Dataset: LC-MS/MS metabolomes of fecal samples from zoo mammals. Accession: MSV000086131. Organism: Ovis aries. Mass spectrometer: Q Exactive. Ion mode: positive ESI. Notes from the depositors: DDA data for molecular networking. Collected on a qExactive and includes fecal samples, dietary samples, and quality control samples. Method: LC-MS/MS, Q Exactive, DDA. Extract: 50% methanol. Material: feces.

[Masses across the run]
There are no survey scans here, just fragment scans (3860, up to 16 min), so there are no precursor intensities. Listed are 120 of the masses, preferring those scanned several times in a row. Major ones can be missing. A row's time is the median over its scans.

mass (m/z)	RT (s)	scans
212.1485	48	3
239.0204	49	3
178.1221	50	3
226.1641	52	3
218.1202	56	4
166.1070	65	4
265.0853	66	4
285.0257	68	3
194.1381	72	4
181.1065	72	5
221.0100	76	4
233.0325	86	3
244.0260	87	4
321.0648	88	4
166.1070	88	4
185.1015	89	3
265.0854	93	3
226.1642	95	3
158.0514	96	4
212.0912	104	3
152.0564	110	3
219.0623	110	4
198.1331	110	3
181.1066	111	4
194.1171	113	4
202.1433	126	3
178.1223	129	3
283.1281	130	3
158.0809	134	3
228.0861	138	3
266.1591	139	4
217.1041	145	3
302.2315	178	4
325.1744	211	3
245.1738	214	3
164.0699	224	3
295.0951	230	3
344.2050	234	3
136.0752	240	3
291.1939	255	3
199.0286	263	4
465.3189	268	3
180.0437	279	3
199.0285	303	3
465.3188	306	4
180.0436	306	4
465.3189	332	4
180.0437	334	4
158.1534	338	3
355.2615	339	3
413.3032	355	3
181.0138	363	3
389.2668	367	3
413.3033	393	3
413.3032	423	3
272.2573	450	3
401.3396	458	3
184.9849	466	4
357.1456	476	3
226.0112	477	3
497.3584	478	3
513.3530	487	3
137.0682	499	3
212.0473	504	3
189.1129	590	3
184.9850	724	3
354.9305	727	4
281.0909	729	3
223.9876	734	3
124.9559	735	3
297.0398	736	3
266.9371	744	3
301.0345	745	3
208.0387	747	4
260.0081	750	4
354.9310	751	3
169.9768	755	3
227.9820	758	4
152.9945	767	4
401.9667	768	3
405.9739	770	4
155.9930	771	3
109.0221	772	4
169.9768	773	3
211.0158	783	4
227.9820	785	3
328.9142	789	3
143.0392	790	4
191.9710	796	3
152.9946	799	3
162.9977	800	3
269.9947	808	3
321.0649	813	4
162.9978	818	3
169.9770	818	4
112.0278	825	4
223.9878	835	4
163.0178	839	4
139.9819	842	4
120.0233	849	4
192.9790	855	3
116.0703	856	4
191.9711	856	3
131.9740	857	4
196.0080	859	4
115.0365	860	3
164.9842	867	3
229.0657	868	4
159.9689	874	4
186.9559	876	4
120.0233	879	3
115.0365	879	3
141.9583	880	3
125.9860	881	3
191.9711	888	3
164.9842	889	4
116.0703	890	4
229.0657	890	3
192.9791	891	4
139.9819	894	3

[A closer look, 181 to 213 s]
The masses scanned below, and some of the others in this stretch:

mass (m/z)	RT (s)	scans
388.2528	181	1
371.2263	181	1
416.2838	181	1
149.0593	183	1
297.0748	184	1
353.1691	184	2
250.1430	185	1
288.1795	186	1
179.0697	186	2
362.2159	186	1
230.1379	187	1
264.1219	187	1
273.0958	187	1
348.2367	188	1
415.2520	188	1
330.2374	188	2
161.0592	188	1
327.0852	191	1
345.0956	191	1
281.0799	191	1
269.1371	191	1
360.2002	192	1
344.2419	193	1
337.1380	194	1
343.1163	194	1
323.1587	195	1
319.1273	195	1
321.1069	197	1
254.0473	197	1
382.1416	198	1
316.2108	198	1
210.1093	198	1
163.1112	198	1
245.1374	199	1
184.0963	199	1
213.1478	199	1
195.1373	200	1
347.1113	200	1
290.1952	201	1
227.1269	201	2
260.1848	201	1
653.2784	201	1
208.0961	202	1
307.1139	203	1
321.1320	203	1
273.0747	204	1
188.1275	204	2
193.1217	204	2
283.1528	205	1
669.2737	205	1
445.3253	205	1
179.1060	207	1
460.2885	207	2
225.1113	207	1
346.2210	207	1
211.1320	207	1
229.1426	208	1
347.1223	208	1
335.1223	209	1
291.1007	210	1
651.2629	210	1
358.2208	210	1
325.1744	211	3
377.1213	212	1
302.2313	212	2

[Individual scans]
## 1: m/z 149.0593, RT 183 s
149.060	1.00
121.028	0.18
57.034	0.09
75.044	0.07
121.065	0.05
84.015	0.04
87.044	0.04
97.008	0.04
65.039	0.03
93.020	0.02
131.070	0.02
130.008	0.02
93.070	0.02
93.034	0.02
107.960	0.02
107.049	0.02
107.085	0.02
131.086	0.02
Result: Ion formula C9H9O2+; adduct and structure open.
Fragment ions: 149.060 = precursor; 121.065 = C8H9O+ loss of CO; 121.028 = C7H5O2+ loss of C2H4; 107.049 = C7H7O+ loss of C2H2O; 93.070 = C7H9+ loss of C2O2; 93.034 = C6H5O+ loss of C3H4O; 65.039 = C5H5+ loss of C4H4O2; 57.034 = C3H5O+ loss of C6H4O

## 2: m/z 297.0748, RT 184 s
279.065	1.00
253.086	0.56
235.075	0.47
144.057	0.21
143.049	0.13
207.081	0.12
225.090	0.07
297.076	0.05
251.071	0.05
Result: Ion C17H13O5+, likely [M+H]+ of C17H12O5; structure open.
Fragment ions: 297.076 = precursor; 279.065 = C17H11O4+ loss of H2O; 253.086 = C16H13O3+ loss of CO2; 251.071 = C16H11O3+ loss of CH2O2; 235.075 = C16H11O2+ loss of CH2O3; 225.090 = C15H13O2+ loss of C2O3; 207.081 = C15H11O+ loss of C2H2O4; 144.057 = C10H8O+•; 143.049 = C10H7O+

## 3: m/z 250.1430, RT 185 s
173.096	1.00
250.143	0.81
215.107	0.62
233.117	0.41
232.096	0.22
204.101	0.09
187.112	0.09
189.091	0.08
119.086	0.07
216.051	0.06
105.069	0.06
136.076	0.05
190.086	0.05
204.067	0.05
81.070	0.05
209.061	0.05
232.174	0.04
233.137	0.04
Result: Ion formula C14H20NO3+; adduct and structure open.
Fragment ions: 250.143 = precursor; 233.117 = C14H17O3+ loss of NH3; 215.107 = C14H15O2+ loss of H2O + NH3; 204.101 = C12H14NO2+ loss of C2H6O; 190.086 = C11H12NO2+ loss of C3H8O; 189.091 = C12H13O2+ loss of C2H7NO; 187.112 = C13H15O+ loss of CH5NO2; 173.096 = C12H13O+ loss of C2H7NO2; 119.086 = C9H11+; 105.069 = C8H9+; 81.070 = C6H9+

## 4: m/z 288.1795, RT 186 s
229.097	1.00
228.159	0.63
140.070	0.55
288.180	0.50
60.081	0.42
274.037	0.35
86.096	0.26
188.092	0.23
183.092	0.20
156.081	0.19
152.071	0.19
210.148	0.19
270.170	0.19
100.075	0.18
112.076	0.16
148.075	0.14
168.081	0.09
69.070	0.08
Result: Best ion formula, uncertain: C14H26NO5+.
Fragment ions: 288.180 = precursor; 270.170 = C14H24NO4+ loss of H2O; 228.159 = C12H22NO3+ loss of C2H4O2; 210.148 = C12H20NO2+ loss of C2H6O3; 188.092 = C8H14NO4+; 156.081 = C11H10N+; 152.071 = C8H10NO2+; 148.075 = C9H10NO+; 140.070 = C7H10NO2+; 112.076 = C6H10NO+; 100.075 = C5H10NO+; 86.096 = C5H12N+; 69.070 = C5H9+; 60.081 = C3H10N+

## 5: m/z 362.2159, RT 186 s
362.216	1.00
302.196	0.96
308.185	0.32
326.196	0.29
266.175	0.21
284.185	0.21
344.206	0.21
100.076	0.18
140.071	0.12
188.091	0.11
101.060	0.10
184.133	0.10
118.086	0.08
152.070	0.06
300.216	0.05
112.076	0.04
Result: Ion C17H32NO7+, likely [M+H]+ of C17H31NO7; structure open.
Fragment ions: 362.216 = precursor; 344.206 = C17H30NO6+ loss of H2O; 326.196 = C17H28NO5+ loss of 2 H2O; 308.185 = C17H26NO4+ loss of 3 H2O; 302.196 = C15H28NO5+ loss of C2H4O2; 300.216 = C16H30NO4+ loss of CH2O3; 284.185 = C15H26NO4+ loss of C2H6O3; 266.175 = C15H24NO3+; 188.091 = C8H14NO4+; 184.133 = C10H18NO2+; 152.070 = C8H10NO2+; 140.071 = C7H10NO2+; 118.086 = C5H12NO2+; 112.076 = C6H10NO+; 101.060 = C5H9O2+; 100.076 = C5H10NO+

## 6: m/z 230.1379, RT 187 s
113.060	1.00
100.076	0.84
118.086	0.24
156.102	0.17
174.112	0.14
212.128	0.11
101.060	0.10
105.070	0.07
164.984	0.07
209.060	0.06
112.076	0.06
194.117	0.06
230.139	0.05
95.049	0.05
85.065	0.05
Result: Ion C11H20NO4+, likely [M+H]+ of C11H19NO4; structure open.
Chance of each structure for C11H19NO4 [M+H]+: 3-methyl-2-(5-oxohexanoylamino)butanoic acid, CC(=O)CCCC(=O)NC(C(=O)O)C(C)C: 0.07; CC(=CC(=O)NCCCCC(=O)O)CCO (in silico): 0.03; none of these: 0.90
Fragment ions: 230.139 = precursor; 212.128 = C11H18NO3+ loss of H2O; 194.117 = C11H16NO2+ loss of 2 H2O; 174.112 = C8H16NO3+ loss of C3H4O; 156.102 = C8H14NO2+ loss of C3H6O2; 118.086 = C5H12NO2+; 113.060 = C6H9O2+; 112.076 = C6H10NO+; 105.070 = C8H9+; 101.060 = C5H9O2+; 100.076 = C5H10NO+; 95.049 = C6H7O+; 85.065 = C5H9O+

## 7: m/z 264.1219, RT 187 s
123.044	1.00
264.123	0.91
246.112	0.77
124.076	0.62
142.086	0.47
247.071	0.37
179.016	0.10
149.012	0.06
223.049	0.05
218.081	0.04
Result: Ion formula C14H18NO4+; adduct and structure open.
Fragment ions: 264.123 = precursor; 246.112 = C14H16NO3+ loss of H2O; 218.081 = C12H12NO3+ loss of C2H6O; 142.086 = C7H12NO2+; 124.076 = C7H10NO+; 123.044 = C7H7O2+

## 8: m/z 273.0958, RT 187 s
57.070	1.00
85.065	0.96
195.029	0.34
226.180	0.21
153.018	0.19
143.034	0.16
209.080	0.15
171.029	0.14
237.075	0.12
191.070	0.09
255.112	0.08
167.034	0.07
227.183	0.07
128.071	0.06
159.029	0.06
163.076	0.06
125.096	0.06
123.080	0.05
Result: Ion C12H17O7+, likely [M+H]+ of C12H16O7; structure open.
Fragment ions: 237.075 = C12H13O5+ loss of 2 H2O; 209.080 = C11H13O4+ loss of CH2O2 + H2O; 195.029 = C9H7O5+; 191.070 = C11H11O3+; 171.029 = C7H7O5+; 167.034 = C8H7O4+; 163.076 = C10H11O2+; 159.029 = C6H7O5+; 153.018 = C7H5O4+; 143.034 = C6H7O4+; 125.096 = C8H13O+; 123.080 = C8H11O+; 85.065 = C5H9O+; 57.070 = C4H9+

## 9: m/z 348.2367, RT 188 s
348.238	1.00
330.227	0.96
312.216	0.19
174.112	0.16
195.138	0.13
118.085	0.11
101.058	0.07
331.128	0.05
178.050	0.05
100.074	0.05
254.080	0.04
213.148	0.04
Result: Ion C17H34NO6+, likely [M+H]+ of C17H33NO6; structure open.
Fragment ions: 348.238 = precursor; 330.227 = C17H32NO5+ loss of H2O; 312.216 = C17H30NO4+ loss of 2 H2O; 213.148 = C12H21O3+; 174.112 = C8H16NO3+

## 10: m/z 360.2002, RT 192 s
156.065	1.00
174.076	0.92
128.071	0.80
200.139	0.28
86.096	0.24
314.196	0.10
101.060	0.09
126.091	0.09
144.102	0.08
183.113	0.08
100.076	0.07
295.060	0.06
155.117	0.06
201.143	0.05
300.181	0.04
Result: Ion C17H30NO7+, likely [M+H]+ of C17H29NO7; structure open.
Fragment ions: 314.196 = C16H28NO5+ loss of CH2O2; 300.181 = C15H26NO5+ loss of C2H4O2; 174.076 = C7H12NO4+; 156.065 = C7H10NO3+; 144.102 = C7H14NO2+; 128.071 = C6H10NO2+; 126.091 = C7H12NO+; 101.060 = C5H9O2+; 100.076 = C5H10NO+; 86.096 = C5H12N+

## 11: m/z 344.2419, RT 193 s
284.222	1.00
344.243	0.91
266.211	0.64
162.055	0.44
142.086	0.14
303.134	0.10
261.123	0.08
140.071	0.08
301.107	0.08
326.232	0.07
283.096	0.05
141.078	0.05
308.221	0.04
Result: Ion C18H34NO5+, likely [M+H]+ of C18H33NO5; structure open.
Fragment ions: 344.243 = precursor; 326.232 = C18H32NO4+ loss of H2O; 308.221 = C18H30NO3+ loss of 2 H2O; 284.222 = C16H30NO3+ loss of C2H4O2; 266.211 = C16H28NO2+ loss of C2H6O3; 162.055 = C9H8NO2+; 142.086 = C7H12NO2+; 140.071 = C7H10NO2+

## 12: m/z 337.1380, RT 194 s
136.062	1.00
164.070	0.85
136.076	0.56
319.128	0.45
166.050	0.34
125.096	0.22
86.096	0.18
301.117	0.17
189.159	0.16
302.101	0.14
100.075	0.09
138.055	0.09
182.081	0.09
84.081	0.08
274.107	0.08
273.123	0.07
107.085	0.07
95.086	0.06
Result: Ion formula C16H21N2O6+; adduct and structure open.
Fragment ions: 319.128 = C16H19N2O5+ loss of H2O; 301.117 = C16H17N2O4+ loss of 2 H2O; 274.107 = C15H16NO4+ loss of CH5NO2; 273.123 = C15H17N2O3+ loss of CH2O2 + H2O; 182.081 = C9H12NO3+; 166.050 = C8H8NO3+; 164.070 = C9H10NO2+; 138.055 = C7H8NO2+; 136.076 = C8H10NO+; 125.096 = C8H13O+; 107.085 = C8H11+; 100.075 = C5H10NO+; 95.086 = C7H11+; 86.096 = C5H12N+; 84.081 = C5H10N+

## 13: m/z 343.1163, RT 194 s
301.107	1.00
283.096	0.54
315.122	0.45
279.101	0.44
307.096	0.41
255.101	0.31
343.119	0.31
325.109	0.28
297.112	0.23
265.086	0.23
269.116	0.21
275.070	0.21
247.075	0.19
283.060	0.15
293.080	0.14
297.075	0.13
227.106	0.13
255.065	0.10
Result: Ion formula C19H19O6+; adduct and structure open.
Fragment ions: 343.119 = precursor; 315.122 = C18H19O5+ loss of CO; 307.096 = C19H15O4+ loss of 2 H2O; 301.107 = C17H17O5+ loss of C2H2O; 297.112 = C18H17O4+ loss of CH2O2; 297.075 = C17H13O5+ loss of C2H6O; 293.080 = C18H13O4+; 283.096 = C17H15O4+ loss of C2H4O2; 283.060 = C16H11O5+ loss of C3H8O; 279.101 = C18H15O3+ loss of CH2O2 + H2O; 275.070 = C18H11O3+; 269.116 = C17H17O3+ loss of C2H2O3; 265.086 = C17H13O3+ loss of C2H6O3; 255.101 = C16H15O3+ loss of C3H4O3; 255.065 = C15H11O4+ loss of C4H8O2; 247.075 = C17H11O2+; 227.106 = C15H15O2+

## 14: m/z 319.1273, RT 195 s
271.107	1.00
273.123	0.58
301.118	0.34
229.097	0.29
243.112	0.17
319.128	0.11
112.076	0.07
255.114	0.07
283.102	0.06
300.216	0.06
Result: Best ion formula, uncertain: C16H19N2O5+.
Fragment ions: 319.128 = precursor; 301.118 = C16H17N2O4+ loss of H2O; 273.123 = C15H17N2O3+ loss of CH2O2; 271.107 = C15H15N2O3+ loss of CH4O2; 243.112 = C14H15N2O2+ loss of C2H4O3; 229.097 = C13H13N2O2+ loss of C3H6O3; 112.076 = C6H10NO+

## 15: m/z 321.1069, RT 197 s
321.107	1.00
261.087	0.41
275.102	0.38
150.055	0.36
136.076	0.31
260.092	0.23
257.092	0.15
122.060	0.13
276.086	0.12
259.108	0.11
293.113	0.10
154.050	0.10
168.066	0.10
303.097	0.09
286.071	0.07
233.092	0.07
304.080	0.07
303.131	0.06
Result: Ion formula C15H17N2O6+; adduct and structure open.
Fragment ions: 321.107 = precursor; 303.097 = C15H15N2O5+ loss of H2O; 293.113 = C14H17N2O5+ loss of CO; 286.071 = C15H12NO5+ loss of H2O + NH3; 276.086 = C14H14NO5+ loss of CH3NO; 275.102 = C14H15N2O4+ loss of CH2O2; 261.087 = C13H13N2O4+ loss of C2H4O2; 260.092 = C14H14NO4+ loss of CH3NO2; 259.108 = C14H15N2O3+ loss of CH2O3; 257.092 = C14H13N2O3+ loss of CH2O2 + H2O; 233.092 = C12H13N2O3+ loss of C3H4O3; 168.066 = C8H10NO3+; 154.050 = C7H8NO3+; 150.055 = C8H8NO2+; 136.076 = C8H10NO+; 122.060 = C7H8NO+

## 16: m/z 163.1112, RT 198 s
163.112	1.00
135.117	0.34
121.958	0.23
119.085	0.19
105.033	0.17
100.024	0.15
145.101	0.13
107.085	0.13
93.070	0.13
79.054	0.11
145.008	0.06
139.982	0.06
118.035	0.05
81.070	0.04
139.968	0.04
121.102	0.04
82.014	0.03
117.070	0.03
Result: Ion formula C11H15O+; adduct and structure open. Possibly formed in the source.
Fragment ions: 163.112 = precursor; 145.101 = C11H13+ loss of H2O; 135.117 = C10H15+ loss of CO; 121.102 = C9H13+ loss of C2H2O; 119.085 = C9H11+ loss of C2H4O; 117.070 = C9H9+ loss of C2H6O; 107.085 = C8H11+ loss of C3H4O; 105.033 = C7H5O+ loss of C4H10; 93.070 = C7H9+ loss of C4H6O; 81.070 = C6H9+ loss of C5H6O; 79.054 = C6H7+ loss of C5H8O

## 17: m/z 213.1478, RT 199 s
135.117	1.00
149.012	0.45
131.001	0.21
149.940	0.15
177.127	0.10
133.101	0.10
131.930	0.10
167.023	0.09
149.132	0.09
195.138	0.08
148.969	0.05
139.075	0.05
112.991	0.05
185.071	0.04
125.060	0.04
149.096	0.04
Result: Ion C12H21O3+, likely [M+H]+ of C12H20O3; structure open.
Chance of each structure for C12H20O3 [M+H]+: cucurbic acid, CCC=CCC1C(O)CCC1CC(=O)O: 0.16; none of these: 0.84
Fragment ions: 195.138 = C12H19O2+ loss of H2O; 177.127 = C12H17O+ loss of 2 H2O; 149.132 = C11H17+ loss of CH2O2 + H2O; 149.096 = C10H13O+; 139.075 = C8H11O2+ loss of C4H10O; 135.117 = C10H15+ loss of C2H6O3; 133.101 = C10H13+; 125.060 = C7H9O2+ loss of C5H12O

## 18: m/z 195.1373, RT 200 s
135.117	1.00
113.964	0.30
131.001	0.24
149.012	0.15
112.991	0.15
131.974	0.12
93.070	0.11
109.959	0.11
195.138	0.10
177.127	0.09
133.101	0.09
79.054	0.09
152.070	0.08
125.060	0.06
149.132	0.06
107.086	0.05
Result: Appears at about the same time as scan 17, and together they fit one molecule, C12H20O3, as [M+H]+ there and [M+H-H2O]+ here. That would make the ion C12H19O2+.
Fragment ions: 195.138 = precursor; 177.127 = C12H17O+ loss of H2O; 149.132 = C11H17+ loss of CH2O2; 135.117 = C10H15+ loss of C2H4O2; 133.101 = C10H13+ loss of C2H6O2; 125.060 = C7H9O2+ loss of C5H10; 107.086 = C8H11+ loss of C4H8O2; 93.070 = C7H9+; 79.054 = C6H7+

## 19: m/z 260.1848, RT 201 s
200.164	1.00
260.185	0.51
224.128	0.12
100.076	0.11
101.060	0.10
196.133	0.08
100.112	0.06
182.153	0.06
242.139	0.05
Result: Ion formula C13H26NO4+; adduct and structure open.
Fragment ions: 260.185 = precursor; 200.164 = C11H22NO2+ loss of C2H4O2; 196.133 = C11H18NO2+; 182.153 = C11H20NO+ loss of C2H6O3; 101.060 = C5H9O2+; 100.112 = C6H14N+; 100.076 = C5H10NO+

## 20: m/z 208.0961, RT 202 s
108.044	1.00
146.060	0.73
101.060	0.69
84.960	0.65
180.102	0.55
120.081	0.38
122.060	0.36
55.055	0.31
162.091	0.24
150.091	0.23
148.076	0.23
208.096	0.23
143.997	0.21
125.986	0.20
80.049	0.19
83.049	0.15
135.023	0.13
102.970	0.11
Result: Ion formula C11H14NO3+; adduct and structure open.
Chance of each structure for C11H15NO4 [M+H-H2O]+: 5-[2-formyl-5-(hydroxymethyl)pyrrol-1-yl]pentanoic acid, O=Cc1ccc(CO)n1CCCCC(=O)O (in silico): 0.13; none of these: 0.87
Fragment ions: 208.096 = precursor; 180.102 = C10H14NO2+ loss of CO; 162.091 = C10H12NO+ loss of CH2O2; 150.091 = C9H12NO+ loss of C2H2O2; 148.076 = C9H10NO+ loss of C2H4O2; 146.060 = C9H8NO+ loss of C2H6O2; 122.060 = C7H8NO+ loss of C4H6O2; 120.081 = C8H10N+ loss of C3H4O3; 108.044 = C6H6NO+; 101.060 = C5H9O2+; 83.049 = C5H7O+; 80.049 = C5H6N+; 55.055 = C4H7+

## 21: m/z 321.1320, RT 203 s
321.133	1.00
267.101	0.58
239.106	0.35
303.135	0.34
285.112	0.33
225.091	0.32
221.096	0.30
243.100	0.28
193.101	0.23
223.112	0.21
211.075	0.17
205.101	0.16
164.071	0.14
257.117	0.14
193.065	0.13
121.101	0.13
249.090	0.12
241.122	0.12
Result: Ion C17H21O6+, likely [M+H]+ of C17H20O6; structure open.
Fragment ions: 321.133 = precursor; 285.112 = C17H17O4+ loss of 2 H2O; 267.101 = C17H15O3+ loss of 3 H2O; 257.117 = C16H17O3+ loss of CH2O2 + H2O; 249.090 = C17H13O2+; 241.122 = C16H17O2+ loss of CH4O4; 239.106 = C16H15O2+; 225.091 = C15H13O2+; 223.112 = C16H15O+; 221.096 = C16H13O+; 211.075 = C14H11O2+; 205.101 = C16H13+; 193.101 = C15H13+; 193.065 = C14H9O+; 121.101 = C9H13+

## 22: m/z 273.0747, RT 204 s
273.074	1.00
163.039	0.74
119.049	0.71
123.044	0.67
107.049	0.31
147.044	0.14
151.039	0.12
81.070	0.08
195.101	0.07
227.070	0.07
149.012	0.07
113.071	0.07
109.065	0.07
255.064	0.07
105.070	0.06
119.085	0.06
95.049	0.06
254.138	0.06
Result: Ion C15H13O5+, likely [M+H]+ of C15H12O5; structure open.
Fragment ions: 273.074 = precursor; 227.070 = C14H11O3+ loss of CH2O2; 163.039 = C9H7O3+; 151.039 = C8H7O3+; 147.044 = C9H7O2+; 123.044 = C7H7O2+; 119.049 = C8H7O+; 109.065 = C7H9O+; 107.049 = C7H7O+; 105.070 = C8H9+; 95.049 = C6H7O+

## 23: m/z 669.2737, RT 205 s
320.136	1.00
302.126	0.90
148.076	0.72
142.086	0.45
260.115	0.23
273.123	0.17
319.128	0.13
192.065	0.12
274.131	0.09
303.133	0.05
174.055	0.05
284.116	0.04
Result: Level 4: C36H39F3N2O7 | [M+H]+.
Fragment ions: 319.128 = C16H19N2O5+; 303.133 = C16H19N2O4+; 302.126 = C16H18N2O4+•; 273.123 = C15H17N2O3+; 260.115 = C14H16N2O3+•; 192.065 = C10H10NO3+; 148.076 = C9H10NO+; 142.086 = C7H12NO2+

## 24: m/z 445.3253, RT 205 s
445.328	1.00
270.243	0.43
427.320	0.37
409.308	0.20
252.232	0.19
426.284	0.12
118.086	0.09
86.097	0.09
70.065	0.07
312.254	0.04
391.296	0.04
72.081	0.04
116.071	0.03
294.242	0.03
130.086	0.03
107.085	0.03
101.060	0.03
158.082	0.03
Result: Best ion formula, uncertain: C23H45N2O6+.
Fragment ions: 445.328 = precursor; 391.296 = C23H39N2O3+ loss of 3 H2O; 312.254 = C18H34NO3+; 294.242 = C18H32NO2+; 270.243 = C16H32NO2+; 252.232 = C16H30NO+; 158.082 = C7H12NO3+; 130.086 = C6H12NO2+; 118.086 = C5H12NO2+; 116.071 = C5H10NO2+; 107.085 = C8H11+; 101.060 = C5H9O2+; 86.097 = C5H12N+; 72.081 = C4H10N+; 70.065 = C4H8N+

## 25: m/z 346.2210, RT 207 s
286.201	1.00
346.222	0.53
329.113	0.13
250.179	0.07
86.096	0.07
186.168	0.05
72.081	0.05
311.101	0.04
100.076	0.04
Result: Ion C17H32NO6+, likely [M+H]+ of C17H31NO6; structure open. This scan alone may not settle the call.
Fragment ions: 346.222 = precursor; 286.201 = C15H28NO4+ loss of C2H4O2; 250.179 = C15H24NO2+; 100.076 = C5H10NO+; 86.096 = C5H12N+; 72.081 = C4H10N+

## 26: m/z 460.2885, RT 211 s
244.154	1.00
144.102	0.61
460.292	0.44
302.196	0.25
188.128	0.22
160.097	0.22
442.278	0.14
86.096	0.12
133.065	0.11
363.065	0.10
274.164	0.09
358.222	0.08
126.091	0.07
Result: Ion formula C23H42NO8+; adduct and structure open.
Fragment ions: 460.292 = precursor; 442.278 = C23H40NO7+ loss of H2O; 358.222 = C18H32NO6+; 302.196 = C15H28NO5+; 274.164 = C13H24NO5+; 244.154 = C12H22NO4+; 188.128 = C9H18NO3+; 160.097 = C7H14NO3+; 144.102 = C7H14NO2+; 133.065 = C9H9O+; 126.091 = C7H12NO+; 86.096 = C5H12N+

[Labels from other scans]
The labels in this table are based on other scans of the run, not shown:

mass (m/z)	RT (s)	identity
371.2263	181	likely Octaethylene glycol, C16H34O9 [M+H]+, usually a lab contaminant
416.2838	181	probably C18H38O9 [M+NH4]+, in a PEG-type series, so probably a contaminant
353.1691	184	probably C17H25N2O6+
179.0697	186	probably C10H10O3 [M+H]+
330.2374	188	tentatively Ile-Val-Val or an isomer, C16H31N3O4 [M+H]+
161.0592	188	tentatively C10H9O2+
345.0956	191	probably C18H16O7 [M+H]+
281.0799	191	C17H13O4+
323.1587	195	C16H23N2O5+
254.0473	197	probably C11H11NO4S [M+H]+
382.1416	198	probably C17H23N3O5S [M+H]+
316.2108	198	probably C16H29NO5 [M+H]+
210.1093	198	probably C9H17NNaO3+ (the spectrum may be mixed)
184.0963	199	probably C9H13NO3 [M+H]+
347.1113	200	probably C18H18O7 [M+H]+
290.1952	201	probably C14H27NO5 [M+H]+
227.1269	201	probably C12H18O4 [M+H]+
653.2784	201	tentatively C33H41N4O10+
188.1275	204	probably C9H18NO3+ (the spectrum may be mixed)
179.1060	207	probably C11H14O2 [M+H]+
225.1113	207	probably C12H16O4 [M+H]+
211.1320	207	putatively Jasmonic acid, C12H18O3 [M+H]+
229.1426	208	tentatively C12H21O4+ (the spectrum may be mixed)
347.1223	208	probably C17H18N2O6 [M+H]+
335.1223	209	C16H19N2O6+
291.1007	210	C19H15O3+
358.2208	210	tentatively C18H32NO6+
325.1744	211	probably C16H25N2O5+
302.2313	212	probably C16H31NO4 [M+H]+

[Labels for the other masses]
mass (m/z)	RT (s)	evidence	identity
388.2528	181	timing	probably [M+NH4]+ of the molecule that gives 371.2263 (likely Octaethylene glycol), usually a lab contaminant
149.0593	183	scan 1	C9H9O2+
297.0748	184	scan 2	probably C17H12O5 [M+H]+
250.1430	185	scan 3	C14H20NO3+
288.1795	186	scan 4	tentatively C14H26NO5+
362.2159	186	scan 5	probably C17H31NO7 [M+H]+
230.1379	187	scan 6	probably C11H19NO4 [M+H]+
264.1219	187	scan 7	C14H18NO4+
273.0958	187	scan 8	probably C12H16O7 [M+H]+
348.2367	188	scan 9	probably C17H33NO6 [M+H]+
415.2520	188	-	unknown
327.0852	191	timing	probably [M+H-H2O]+ of the molecule that gives 345.0956 (C18H16O7)
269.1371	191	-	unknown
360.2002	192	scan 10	probably C17H29NO7 [M+H]+
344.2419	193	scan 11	probably C18H33NO5 [M+H]+
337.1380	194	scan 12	C16H21N2O6+
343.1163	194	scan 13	C19H19O6+
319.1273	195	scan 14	tentatively C16H19N2O5+
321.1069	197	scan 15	C15H17N2O6+
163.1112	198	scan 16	probably C11H15O+
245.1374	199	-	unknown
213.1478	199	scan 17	probably C12H20O3 [M+H]+
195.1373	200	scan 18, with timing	probably [M+H-H2O]+ of the molecule that gives 213.1478 (C12H20O3)
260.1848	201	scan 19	C13H26NO4+
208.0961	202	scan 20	C11H14NO3+
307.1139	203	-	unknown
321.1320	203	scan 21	probably C17H20O6 [M+H]+
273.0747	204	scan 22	probably C15H12O5 [M+H]+
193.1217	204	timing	probably [M+H-H2O]+ of the molecule that gives 211.1320 (putatively Jasmonic acid)
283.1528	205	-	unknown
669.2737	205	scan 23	probably C36H39F3N2O7 [M+H]+
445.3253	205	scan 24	tentatively C23H45N2O6+
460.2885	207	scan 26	C23H42NO8+
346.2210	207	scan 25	probably C17H31NO6 [M+H]+
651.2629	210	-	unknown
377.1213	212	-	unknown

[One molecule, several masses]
- At 181 s, 2 masses probably come from one molecule, likely Octaethylene glycol (C16H34O9), usually a lab contaminant: 371.2263 [M+H]+ and 388.2528 [M+NH4]+.
- At 191 s, 2 masses probably come from one molecule, C18H16O7: 345.0956 [M+H]+ and 327.0852 [M+H-H2O]+.
- At 199 s, 2 masses probably come from one molecule, C12H20O3: 213.1478 [M+H]+ and 195.1373 [M+H-H2O]+.
- At 207 s, 2 masses probably come from one molecule, putatively Jasmonic acid (C12H18O3): 211.1320 [M+H]+ and 193.1217 [M+H-H2O]+.